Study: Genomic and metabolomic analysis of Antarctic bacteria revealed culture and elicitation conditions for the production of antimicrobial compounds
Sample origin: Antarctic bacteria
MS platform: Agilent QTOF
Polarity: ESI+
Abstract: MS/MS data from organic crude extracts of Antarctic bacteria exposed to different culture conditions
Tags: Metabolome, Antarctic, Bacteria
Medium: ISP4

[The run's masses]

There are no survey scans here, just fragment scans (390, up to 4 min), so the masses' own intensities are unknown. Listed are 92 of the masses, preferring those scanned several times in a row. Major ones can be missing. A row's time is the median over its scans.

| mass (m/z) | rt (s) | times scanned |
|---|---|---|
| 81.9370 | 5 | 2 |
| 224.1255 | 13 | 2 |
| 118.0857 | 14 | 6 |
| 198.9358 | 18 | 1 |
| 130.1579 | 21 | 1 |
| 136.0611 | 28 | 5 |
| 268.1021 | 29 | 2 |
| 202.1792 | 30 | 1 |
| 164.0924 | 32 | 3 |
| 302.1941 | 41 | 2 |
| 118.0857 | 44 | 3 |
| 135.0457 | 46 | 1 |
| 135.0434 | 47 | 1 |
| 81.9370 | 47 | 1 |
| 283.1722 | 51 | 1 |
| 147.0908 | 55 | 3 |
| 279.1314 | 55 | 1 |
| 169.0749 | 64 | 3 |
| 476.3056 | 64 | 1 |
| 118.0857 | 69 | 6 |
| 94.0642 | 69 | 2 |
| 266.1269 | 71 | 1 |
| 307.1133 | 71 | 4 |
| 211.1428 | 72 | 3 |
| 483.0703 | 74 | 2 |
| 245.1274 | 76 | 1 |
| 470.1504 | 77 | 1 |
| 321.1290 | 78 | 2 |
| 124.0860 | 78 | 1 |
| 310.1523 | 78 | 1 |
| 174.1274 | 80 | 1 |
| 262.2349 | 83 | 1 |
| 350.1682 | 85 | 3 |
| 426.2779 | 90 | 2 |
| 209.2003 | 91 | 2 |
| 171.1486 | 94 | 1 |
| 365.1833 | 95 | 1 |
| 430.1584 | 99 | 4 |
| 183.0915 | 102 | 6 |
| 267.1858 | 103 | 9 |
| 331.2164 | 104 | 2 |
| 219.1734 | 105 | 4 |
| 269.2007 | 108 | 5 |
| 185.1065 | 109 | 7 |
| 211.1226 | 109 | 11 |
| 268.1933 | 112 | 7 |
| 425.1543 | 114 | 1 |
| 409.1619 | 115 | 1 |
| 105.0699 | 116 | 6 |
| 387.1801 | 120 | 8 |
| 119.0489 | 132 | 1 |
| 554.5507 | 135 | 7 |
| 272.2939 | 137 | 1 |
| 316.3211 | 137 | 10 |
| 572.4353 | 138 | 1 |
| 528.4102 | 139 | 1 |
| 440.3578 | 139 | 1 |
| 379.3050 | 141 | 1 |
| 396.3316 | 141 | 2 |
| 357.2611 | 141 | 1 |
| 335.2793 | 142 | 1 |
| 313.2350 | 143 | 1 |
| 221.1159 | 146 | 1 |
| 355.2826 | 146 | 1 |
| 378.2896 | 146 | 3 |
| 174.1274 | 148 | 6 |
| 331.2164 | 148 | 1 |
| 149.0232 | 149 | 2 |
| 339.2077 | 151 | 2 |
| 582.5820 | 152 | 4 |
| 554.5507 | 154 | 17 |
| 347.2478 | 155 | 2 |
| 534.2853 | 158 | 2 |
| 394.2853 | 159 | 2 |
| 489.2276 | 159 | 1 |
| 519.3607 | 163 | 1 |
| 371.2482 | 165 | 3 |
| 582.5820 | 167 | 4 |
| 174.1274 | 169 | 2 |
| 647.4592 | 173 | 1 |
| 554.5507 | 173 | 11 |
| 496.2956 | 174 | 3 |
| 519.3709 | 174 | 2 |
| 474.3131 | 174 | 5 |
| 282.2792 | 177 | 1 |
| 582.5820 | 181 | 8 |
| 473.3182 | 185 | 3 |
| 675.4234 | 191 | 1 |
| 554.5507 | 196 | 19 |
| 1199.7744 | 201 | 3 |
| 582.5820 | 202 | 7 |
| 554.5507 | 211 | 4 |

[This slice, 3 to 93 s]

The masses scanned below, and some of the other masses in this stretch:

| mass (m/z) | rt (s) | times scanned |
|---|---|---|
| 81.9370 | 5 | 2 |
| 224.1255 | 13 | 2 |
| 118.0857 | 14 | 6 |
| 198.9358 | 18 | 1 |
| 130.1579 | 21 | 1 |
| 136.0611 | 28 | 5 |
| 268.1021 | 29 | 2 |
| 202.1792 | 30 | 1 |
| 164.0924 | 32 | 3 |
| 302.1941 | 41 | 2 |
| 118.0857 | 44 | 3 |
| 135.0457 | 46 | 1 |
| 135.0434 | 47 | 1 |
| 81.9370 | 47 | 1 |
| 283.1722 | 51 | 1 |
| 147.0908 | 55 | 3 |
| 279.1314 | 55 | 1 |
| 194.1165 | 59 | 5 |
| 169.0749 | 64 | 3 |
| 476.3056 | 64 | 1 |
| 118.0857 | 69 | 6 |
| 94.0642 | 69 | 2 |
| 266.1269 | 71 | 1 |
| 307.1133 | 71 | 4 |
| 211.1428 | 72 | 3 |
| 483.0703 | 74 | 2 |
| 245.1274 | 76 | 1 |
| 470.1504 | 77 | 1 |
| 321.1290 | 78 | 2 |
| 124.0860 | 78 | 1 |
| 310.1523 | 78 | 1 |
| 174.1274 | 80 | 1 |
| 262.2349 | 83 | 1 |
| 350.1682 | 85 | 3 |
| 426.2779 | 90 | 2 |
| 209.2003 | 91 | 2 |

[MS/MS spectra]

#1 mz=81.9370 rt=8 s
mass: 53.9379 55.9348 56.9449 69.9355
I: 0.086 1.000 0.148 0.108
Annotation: Reads as inorganic or metal-containing ion. Estimated probability 0.80.

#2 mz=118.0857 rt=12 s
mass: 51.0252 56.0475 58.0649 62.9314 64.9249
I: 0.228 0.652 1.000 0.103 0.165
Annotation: Composition C5H12NO2+; not identified further. Much of the strong signal is not assigned to this ion.

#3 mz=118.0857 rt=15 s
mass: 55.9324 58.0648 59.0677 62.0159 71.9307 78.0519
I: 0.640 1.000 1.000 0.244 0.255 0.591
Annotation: Ion formula probably C5H12NO2+. Much of the strong signal is not assigned to this ion.

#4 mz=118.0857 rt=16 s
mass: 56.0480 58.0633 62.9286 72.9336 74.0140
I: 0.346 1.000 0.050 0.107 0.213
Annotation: Composition C5H12NO2+; not identified further. Estimated probability 0.93.
Assigned peaks:
- 56.0480 = C3H6N+ (C2H6O2 lost)
- 58.0633 = C3H8N+ (C2H4O2 lost)

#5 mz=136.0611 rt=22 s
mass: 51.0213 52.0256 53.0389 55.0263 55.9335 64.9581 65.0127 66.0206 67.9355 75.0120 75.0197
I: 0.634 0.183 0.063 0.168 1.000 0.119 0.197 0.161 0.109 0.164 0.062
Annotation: Ion formula probably C5H6N5+. Much of the strong signal is not assigned to this ion.

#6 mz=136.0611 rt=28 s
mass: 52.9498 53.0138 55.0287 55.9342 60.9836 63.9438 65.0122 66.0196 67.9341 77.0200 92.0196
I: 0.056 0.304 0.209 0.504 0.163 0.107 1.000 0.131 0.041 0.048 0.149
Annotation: Composition C5H6N5+; not identified further. Estimated probability 1.00.
Assigned peaks:
- 53.0138 = C2HN2+ (C3H5N3 lost)
- 55.0287 = C2H3N2+ (C3H3N3 lost)
- 65.0122 = C3HN2+ (C2H5N3 lost)

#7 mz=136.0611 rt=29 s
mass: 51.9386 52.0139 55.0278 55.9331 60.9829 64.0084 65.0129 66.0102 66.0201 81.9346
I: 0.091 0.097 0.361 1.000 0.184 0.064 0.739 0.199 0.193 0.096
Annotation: Ion formula probably C5H6N5+. Much of the strong signal is not assigned to this ion.

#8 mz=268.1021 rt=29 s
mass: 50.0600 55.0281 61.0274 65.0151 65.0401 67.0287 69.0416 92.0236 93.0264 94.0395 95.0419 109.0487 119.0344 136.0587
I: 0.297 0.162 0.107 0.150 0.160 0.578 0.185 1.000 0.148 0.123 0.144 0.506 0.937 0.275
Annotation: [M+H]+ of C10H13N5O4. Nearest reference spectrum Adenosine, C1(O)C(O)C(CO)OC1n1cnc2c(N)ncnc21; the fit is partial, so an isomer is as likely.
Assigned peaks:
- 55.0281 = C2H3N2+
- 67.0287 = C3H3N2+
- 92.0236 = C4H2N3+

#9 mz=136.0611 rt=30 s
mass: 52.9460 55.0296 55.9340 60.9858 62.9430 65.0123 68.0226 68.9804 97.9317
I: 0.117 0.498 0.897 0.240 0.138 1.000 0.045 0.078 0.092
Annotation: Composition C5H6N5+; not identified further. A better scan would help confirm this. Estimated probability 0.98.
Assigned peaks:
- 55.0296 = C2H3N2+ (C3H3N3 lost)
- 65.0123 = C3HN2+ (C2H5N3 lost)

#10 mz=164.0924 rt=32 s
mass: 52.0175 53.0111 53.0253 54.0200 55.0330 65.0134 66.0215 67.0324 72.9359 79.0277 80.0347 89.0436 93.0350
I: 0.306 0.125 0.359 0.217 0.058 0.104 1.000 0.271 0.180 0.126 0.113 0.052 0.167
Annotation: [M+H]+ of C7H9N5, probably 6-dimethylaminopurine, CN(C)c1ncnc2nc[nH]c12. Estimated probability 0.86.
Possible structures for C7H9N5 [M+H]+ (probability):
- 6-dimethylaminopurine, CN(C)c1ncnc2nc[nH]c12 (0.86)
- none of these (0.14)
Assigned peaks:
- 52.0175 = C3H2N+
- 65.0134 = C3HN2+ (C4H9N3 lost)
- 79.0277 = C4H3N2+ (C3H7N3 lost)

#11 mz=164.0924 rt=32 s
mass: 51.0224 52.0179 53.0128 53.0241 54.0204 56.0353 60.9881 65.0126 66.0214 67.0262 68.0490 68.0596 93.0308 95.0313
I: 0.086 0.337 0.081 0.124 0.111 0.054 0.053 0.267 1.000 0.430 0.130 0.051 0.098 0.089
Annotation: [M+H]+ of C7H9N5, probably 6-dimethylaminopurine, CN(C)c1ncnc2nc[nH]c12. Estimated probability 0.85.
Possible structures for C7H9N5 [M+H]+ (probability):
- 6-dimethylaminopurine, CN(C)c1ncnc2nc[nH]c12 (0.85)
- none of these (0.15)
Assigned peaks:
- 51.0224 = C4H3+
- 52.0179 = C3H2N+
- 53.0128 = C2HN2+
- 65.0126 = C3HN2+ (C4H9N3 lost)
- 68.0490 = C4H6N+ (C3H4N4 lost)

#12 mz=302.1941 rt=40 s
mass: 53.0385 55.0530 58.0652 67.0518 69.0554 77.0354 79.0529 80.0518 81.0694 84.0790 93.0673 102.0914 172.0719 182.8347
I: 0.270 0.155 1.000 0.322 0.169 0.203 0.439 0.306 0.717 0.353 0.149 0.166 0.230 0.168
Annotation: Likely formula C15H27NO5 ([M+H]+, ion C15H28NO5+). Estimated probability 0.78.
Possible structures for C15H27NO5 [M+H]+ (probability):
- CC1(C)CC(OC(=O)CCC(=O)O)CC(C)(C)N1CCO (0.11)
- CC1(C)CC(O)CC(C)(C)N1CCOC(=O)CCC(=O)O (0.04)
- none of these (0.85)
Assigned peaks:
- 53.0385 = C4H5+
- 55.0530 = C4H7+
- 58.0652 = C3H8N+
- 79.0529 = C6H7+
- 81.0694 = C6H9+
- 84.0790 = C5H10N+
- 102.0914 = C5H12NO+

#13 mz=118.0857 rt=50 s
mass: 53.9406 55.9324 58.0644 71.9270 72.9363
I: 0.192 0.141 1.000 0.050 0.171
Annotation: Composition C5H12NO2+; not identified further. Estimated probability 0.99.
Assigned peaks:
- 58.0644 = C3H8N+ (C2H4O2 lost)

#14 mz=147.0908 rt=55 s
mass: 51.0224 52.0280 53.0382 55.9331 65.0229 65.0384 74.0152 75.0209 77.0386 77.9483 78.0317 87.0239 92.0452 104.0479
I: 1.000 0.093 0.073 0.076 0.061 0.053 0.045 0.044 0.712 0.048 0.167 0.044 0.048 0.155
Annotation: Composition C9H11N2+; not identified further. Estimated probability 1.00.
Assigned peaks:
- 51.0224 = C4H3+ (C5H8N2 lost)
- 53.0382 = C4H5+ (C5H6N2 lost)
- 65.0384 = C5H5+ (C4H6N2 lost)
- 77.0386 = C6H5+ (C3H6N2 lost)
- 104.0479 = C7H6N+ (C2H5N lost)

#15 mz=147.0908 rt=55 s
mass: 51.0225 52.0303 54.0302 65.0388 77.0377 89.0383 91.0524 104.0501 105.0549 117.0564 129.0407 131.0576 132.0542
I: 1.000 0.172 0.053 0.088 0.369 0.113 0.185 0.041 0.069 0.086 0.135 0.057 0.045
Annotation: Composition C9H11N2+; not identified further. Estimated probability 1.00.
Assigned peaks:
- 51.0225 = C4H3+ (C5H8N2 lost)
- 65.0388 = C5H5+ (C4H6N2 lost)
- 77.0377 = C6H5+ (C3H6N2 lost)
- 89.0383 = C7H5+ (C2H6N2 lost)
- 91.0524 = C7H7+ (C2H4N2 lost)
- 104.0501 = C7H6N+ (C2H5N lost)

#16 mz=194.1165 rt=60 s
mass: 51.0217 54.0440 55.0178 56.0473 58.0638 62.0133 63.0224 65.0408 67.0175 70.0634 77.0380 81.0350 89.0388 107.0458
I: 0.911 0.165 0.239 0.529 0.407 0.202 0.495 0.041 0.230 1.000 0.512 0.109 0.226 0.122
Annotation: Likely formula C11H15NO2 ([M+H]+, ion C11H16NO2+). Estimated probability 0.77.
Possible structures for C11H15NO2 [M+H]+ (probability):
- CN(C)CC1COc2ccccc2O1 (0.15)
- 4-[2-(azetidin-1-yl)ethoxy]phenol, Oc1ccc(OCCN2CCC2)cc1 (0.04)
- none of these (0.81)
Assigned peaks:
- 51.0217 = C4H3+
- 55.0178 = C3H3O+
- 58.0638 = C3H8N+
- 63.0224 = C5H3+
- 67.0175 = C4H3O+
- 70.0634 = C4H8N+
- 77.0380 = C6H5+
- 89.0388 = C7H5+

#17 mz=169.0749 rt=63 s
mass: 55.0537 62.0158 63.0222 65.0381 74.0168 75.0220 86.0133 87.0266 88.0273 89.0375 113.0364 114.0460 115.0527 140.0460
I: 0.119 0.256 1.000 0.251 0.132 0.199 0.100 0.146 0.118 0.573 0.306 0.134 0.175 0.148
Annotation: [M+H]+ of C11H8N2; best candidate, uncertain: Norharman, c1ccc2c(c1)[nH]c1cnccc12. Estimated probability 0.52.
Possible structures for C11H8N2 [M+H]+ (probability):
- Norharman, c1ccc2c(c1)[nH]c1cnccc12 (0.52)
- C1=Cc2c[nH]c3cccc(c23)C=N1 (0.04)
- none of these (0.44)
Assigned peaks:
- 63.0222 = C5H3+
- 65.0381 = C5H5+
- 89.0375 = C7H5+ (C4H4N2 lost)
- 115.0527 = C9H7+ (C2H2N2 lost)

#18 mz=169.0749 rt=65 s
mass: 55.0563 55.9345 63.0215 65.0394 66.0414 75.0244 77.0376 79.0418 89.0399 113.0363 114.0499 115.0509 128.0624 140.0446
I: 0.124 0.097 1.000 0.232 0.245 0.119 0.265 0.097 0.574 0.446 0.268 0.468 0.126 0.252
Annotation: [M+H]+ of C11H8N2; best candidate, uncertain: Norharman, c1ccc2c(c1)[nH]c1cnccc12. Estimated probability 0.50.
Possible structures for C11H8N2 [M+H]+ (probability):
- Norharman, c1ccc2c(c1)[nH]c1cnccc12 (0.50)
- C1=Cc2c[nH]c3cccc(c23)C=N1 (0.04)
- none of these (0.46)
Assigned peaks:
- 63.0215 = C5H3+
- 65.0394 = C5H5+
- 77.0376 = C6H5+ (C5H4N2 lost)
- 89.0399 = C7H5+ (C4H4N2 lost)

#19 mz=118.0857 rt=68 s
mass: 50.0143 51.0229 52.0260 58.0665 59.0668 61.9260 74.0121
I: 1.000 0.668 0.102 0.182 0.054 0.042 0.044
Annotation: Ion formula probably C5H12NO2+. Estimated probability 0.67.
Assigned peaks:
- 51.0229 = C4H3+
- 58.0665 = C3H8N+ (C2H4O2 lost)

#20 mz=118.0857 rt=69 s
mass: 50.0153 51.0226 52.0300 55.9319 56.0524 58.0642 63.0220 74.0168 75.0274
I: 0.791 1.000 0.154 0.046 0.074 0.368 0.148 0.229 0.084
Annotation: Ion formula probably C5H12NO2+. Estimated probability 0.67.
Assigned peaks:
- 51.0226 = C4H3+
- 58.0642 = C3H8N+ (C2H4O2 lost)

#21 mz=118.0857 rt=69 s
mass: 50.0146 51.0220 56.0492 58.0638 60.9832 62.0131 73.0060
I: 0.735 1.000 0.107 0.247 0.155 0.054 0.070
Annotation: Ion formula probably C5H12NO2+. Estimated probability 0.67.
Assigned peaks:
- 51.0220 = C4H3+
- 56.0492 = C3H6N+ (C2H6O2 lost)
- 58.0638 = C3H8N+ (C2H4O2 lost)

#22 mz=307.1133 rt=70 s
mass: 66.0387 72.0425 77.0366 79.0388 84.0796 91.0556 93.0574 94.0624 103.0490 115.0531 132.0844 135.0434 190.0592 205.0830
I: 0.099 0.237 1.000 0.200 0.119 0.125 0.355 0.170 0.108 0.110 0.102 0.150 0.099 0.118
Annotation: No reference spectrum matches. No formula scored well. Fragments with one fitting formula: 84.0796 C5H10N+, 79.0388 C2H7O3+.

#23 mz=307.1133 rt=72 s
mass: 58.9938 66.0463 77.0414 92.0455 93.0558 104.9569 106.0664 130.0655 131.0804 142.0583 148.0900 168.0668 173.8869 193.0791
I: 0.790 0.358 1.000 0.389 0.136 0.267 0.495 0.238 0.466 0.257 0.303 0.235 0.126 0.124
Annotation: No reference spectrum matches. Ranked ion formulas (unconfirmed): C12H23N2O3S2+ 0.22. Losses from the precursor: C6H8O6 to 131.0804. Fragments with one fitting formula: 130.0655 C9H8N+. Possible markers: 130.0655 (indole methylene).

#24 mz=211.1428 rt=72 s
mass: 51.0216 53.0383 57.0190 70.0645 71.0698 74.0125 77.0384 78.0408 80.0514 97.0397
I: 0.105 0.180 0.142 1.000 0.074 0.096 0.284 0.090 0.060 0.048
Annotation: Tentatively Cyclo(proline-leucine), CC(C)CC1NC(=O)C2CCCN2C1=O or a related isomer (C11H18N2O2, [M+H]+). Estimated probability 0.50. Class: Carboxylic acids and derivatives.
Assigned peaks:
- 51.0216 = C4H3+
- 53.0383 = C4H5+
- 70.0645 = C4H8N+
- 77.0384 = C6H5+
- 97.0397 = C4H5N2O+

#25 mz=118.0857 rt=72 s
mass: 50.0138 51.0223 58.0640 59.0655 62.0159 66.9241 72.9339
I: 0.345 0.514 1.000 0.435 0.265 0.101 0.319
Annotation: Ion formula probably C5H12NO2+. Estimated probability 0.84.
Assigned peaks:
- 51.0223 = C4H3+
- 58.0640 = C3H8N+ (C2H4O2 lost)

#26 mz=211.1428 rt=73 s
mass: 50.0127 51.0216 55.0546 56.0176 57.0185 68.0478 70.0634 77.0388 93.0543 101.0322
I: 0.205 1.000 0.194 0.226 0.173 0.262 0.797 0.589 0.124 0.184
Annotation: Likely formula C11H18N2O2 ([M+H]+, ion C11H19N2O2+). Estimated probability 0.80.
Assigned peaks:
- 51.0216 = C4H3+
- 55.0546 = C4H7+
- 68.0478 = C4H6N+
- 70.0634 = C4H8N+
- 77.0388 = C6H5+

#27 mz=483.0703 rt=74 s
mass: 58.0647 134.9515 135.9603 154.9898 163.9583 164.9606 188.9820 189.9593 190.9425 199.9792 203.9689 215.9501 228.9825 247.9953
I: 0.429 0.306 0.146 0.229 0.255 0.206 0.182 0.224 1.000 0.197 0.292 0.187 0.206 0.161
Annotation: Reads as inorganic or metal-containing ion. A better scan would help confirm this. Estimated probability 0.76.

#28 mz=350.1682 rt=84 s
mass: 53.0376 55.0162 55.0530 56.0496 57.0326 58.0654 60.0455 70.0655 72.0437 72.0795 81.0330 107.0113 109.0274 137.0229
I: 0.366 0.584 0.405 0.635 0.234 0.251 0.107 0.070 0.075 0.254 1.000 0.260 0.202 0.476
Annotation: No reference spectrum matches. Ranked ion formulas (unconfirmed): C17H24N3O5+ 0.09. Fragments with one fitting formula: 72.0795 C4H10N+, 72.0437 C3H6NO+, 70.0655 C4H8N+, 60.0455 C2H6NO+, 58.0654 C3H8N+, 57.0326 C3H5O+, 56.0496 C3H6N+, 55.0530 C4H7+, 55.0162 C3H3O+.

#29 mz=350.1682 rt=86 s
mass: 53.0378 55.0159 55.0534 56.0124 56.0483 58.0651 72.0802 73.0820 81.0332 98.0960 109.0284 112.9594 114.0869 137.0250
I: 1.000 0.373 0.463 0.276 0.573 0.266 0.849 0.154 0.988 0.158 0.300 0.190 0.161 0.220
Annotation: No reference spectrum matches. No formula scored well. Fragments with one fitting formula: 98.0960 C6H12N+, 72.0802 C4H10N+, 58.0651 C3H8N+, 56.0483 C3H6N+, 56.0124 C2H2NO+, 55.0534 C4H7+.

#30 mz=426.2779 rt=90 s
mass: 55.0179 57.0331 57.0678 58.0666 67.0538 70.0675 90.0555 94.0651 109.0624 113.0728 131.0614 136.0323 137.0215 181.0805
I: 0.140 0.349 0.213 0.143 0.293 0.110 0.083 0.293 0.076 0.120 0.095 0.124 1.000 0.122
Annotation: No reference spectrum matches. No formula scored well. Fragments with one fitting formula: 94.0651 C6H8N+, 90.0555 C3H8NO2+, 58.0666 C3H8N+, 57.0331 C3H5O+, 55.0179 C3H3O+.

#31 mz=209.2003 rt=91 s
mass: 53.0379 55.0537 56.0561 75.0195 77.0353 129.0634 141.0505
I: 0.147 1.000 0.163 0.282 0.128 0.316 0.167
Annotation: Composition C13H25N2+; not identified further. A better scan would help confirm this. Estimated probability 0.96.
Possible structures for C13H24N2 [M+H]+ (probability):
- N,N'-dicyclohexylmethanimidamide, C(=NC1CCCCC1)NC1CCCCC1 (0.13)
- none of these (0.87)
Assigned peaks:
- 53.0379 = C4H5+
- 55.0537 = C4H7+

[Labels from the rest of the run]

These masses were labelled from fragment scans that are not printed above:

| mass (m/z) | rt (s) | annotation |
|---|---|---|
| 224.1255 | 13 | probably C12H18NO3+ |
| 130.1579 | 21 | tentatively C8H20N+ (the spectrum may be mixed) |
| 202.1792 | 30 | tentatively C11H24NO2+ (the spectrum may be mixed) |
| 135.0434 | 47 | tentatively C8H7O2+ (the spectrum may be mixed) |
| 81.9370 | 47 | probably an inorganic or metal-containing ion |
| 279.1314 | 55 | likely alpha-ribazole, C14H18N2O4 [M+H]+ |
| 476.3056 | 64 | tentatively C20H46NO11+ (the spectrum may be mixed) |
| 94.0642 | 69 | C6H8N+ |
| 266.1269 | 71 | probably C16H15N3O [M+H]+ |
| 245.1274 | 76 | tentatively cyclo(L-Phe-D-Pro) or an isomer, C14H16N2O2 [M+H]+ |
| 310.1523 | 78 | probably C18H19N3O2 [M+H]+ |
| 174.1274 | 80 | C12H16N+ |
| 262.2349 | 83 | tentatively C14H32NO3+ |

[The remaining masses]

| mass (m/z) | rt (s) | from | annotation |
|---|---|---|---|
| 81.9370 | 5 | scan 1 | probably an inorganic or metal-containing ion |
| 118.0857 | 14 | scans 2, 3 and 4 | probably C5H12NO2+ (the spectrum may be mixed) |
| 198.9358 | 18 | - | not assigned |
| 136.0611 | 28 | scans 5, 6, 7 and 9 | tentatively C5H6N5+ (the spectrum may be mixed) |
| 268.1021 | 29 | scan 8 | tentatively Adenosine or an isomer, C10H13N5O4 [M+H]+ |
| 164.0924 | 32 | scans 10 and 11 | likely 6-dimethylaminopurine, C7H9N5 [M+H]+ |
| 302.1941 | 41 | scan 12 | probably C15H27NO5 [M+H]+ |
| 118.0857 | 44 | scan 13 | C5H12NO2+ |
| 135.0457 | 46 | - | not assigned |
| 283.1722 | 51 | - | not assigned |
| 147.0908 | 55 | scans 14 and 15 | C9H11N2+ |
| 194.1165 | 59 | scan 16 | probably C11H15NO2 [M+H]+ |
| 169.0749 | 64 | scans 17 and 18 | tentatively Norharman, C11H8N2 [M+H]+ |
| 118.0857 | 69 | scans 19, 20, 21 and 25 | tentatively C5H12NO2+ |
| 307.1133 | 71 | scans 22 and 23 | not assigned |
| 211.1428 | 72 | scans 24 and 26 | tentatively Cyclo(proline-leucine) or an isomer, C11H18N2O2 [M+H]+ |
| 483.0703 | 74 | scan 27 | probably an inorganic or metal-containing ion |
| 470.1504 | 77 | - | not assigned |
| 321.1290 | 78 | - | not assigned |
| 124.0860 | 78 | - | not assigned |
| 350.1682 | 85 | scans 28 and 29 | not assigned |
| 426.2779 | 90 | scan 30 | not assigned |
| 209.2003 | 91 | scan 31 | probably C13H25N2+ |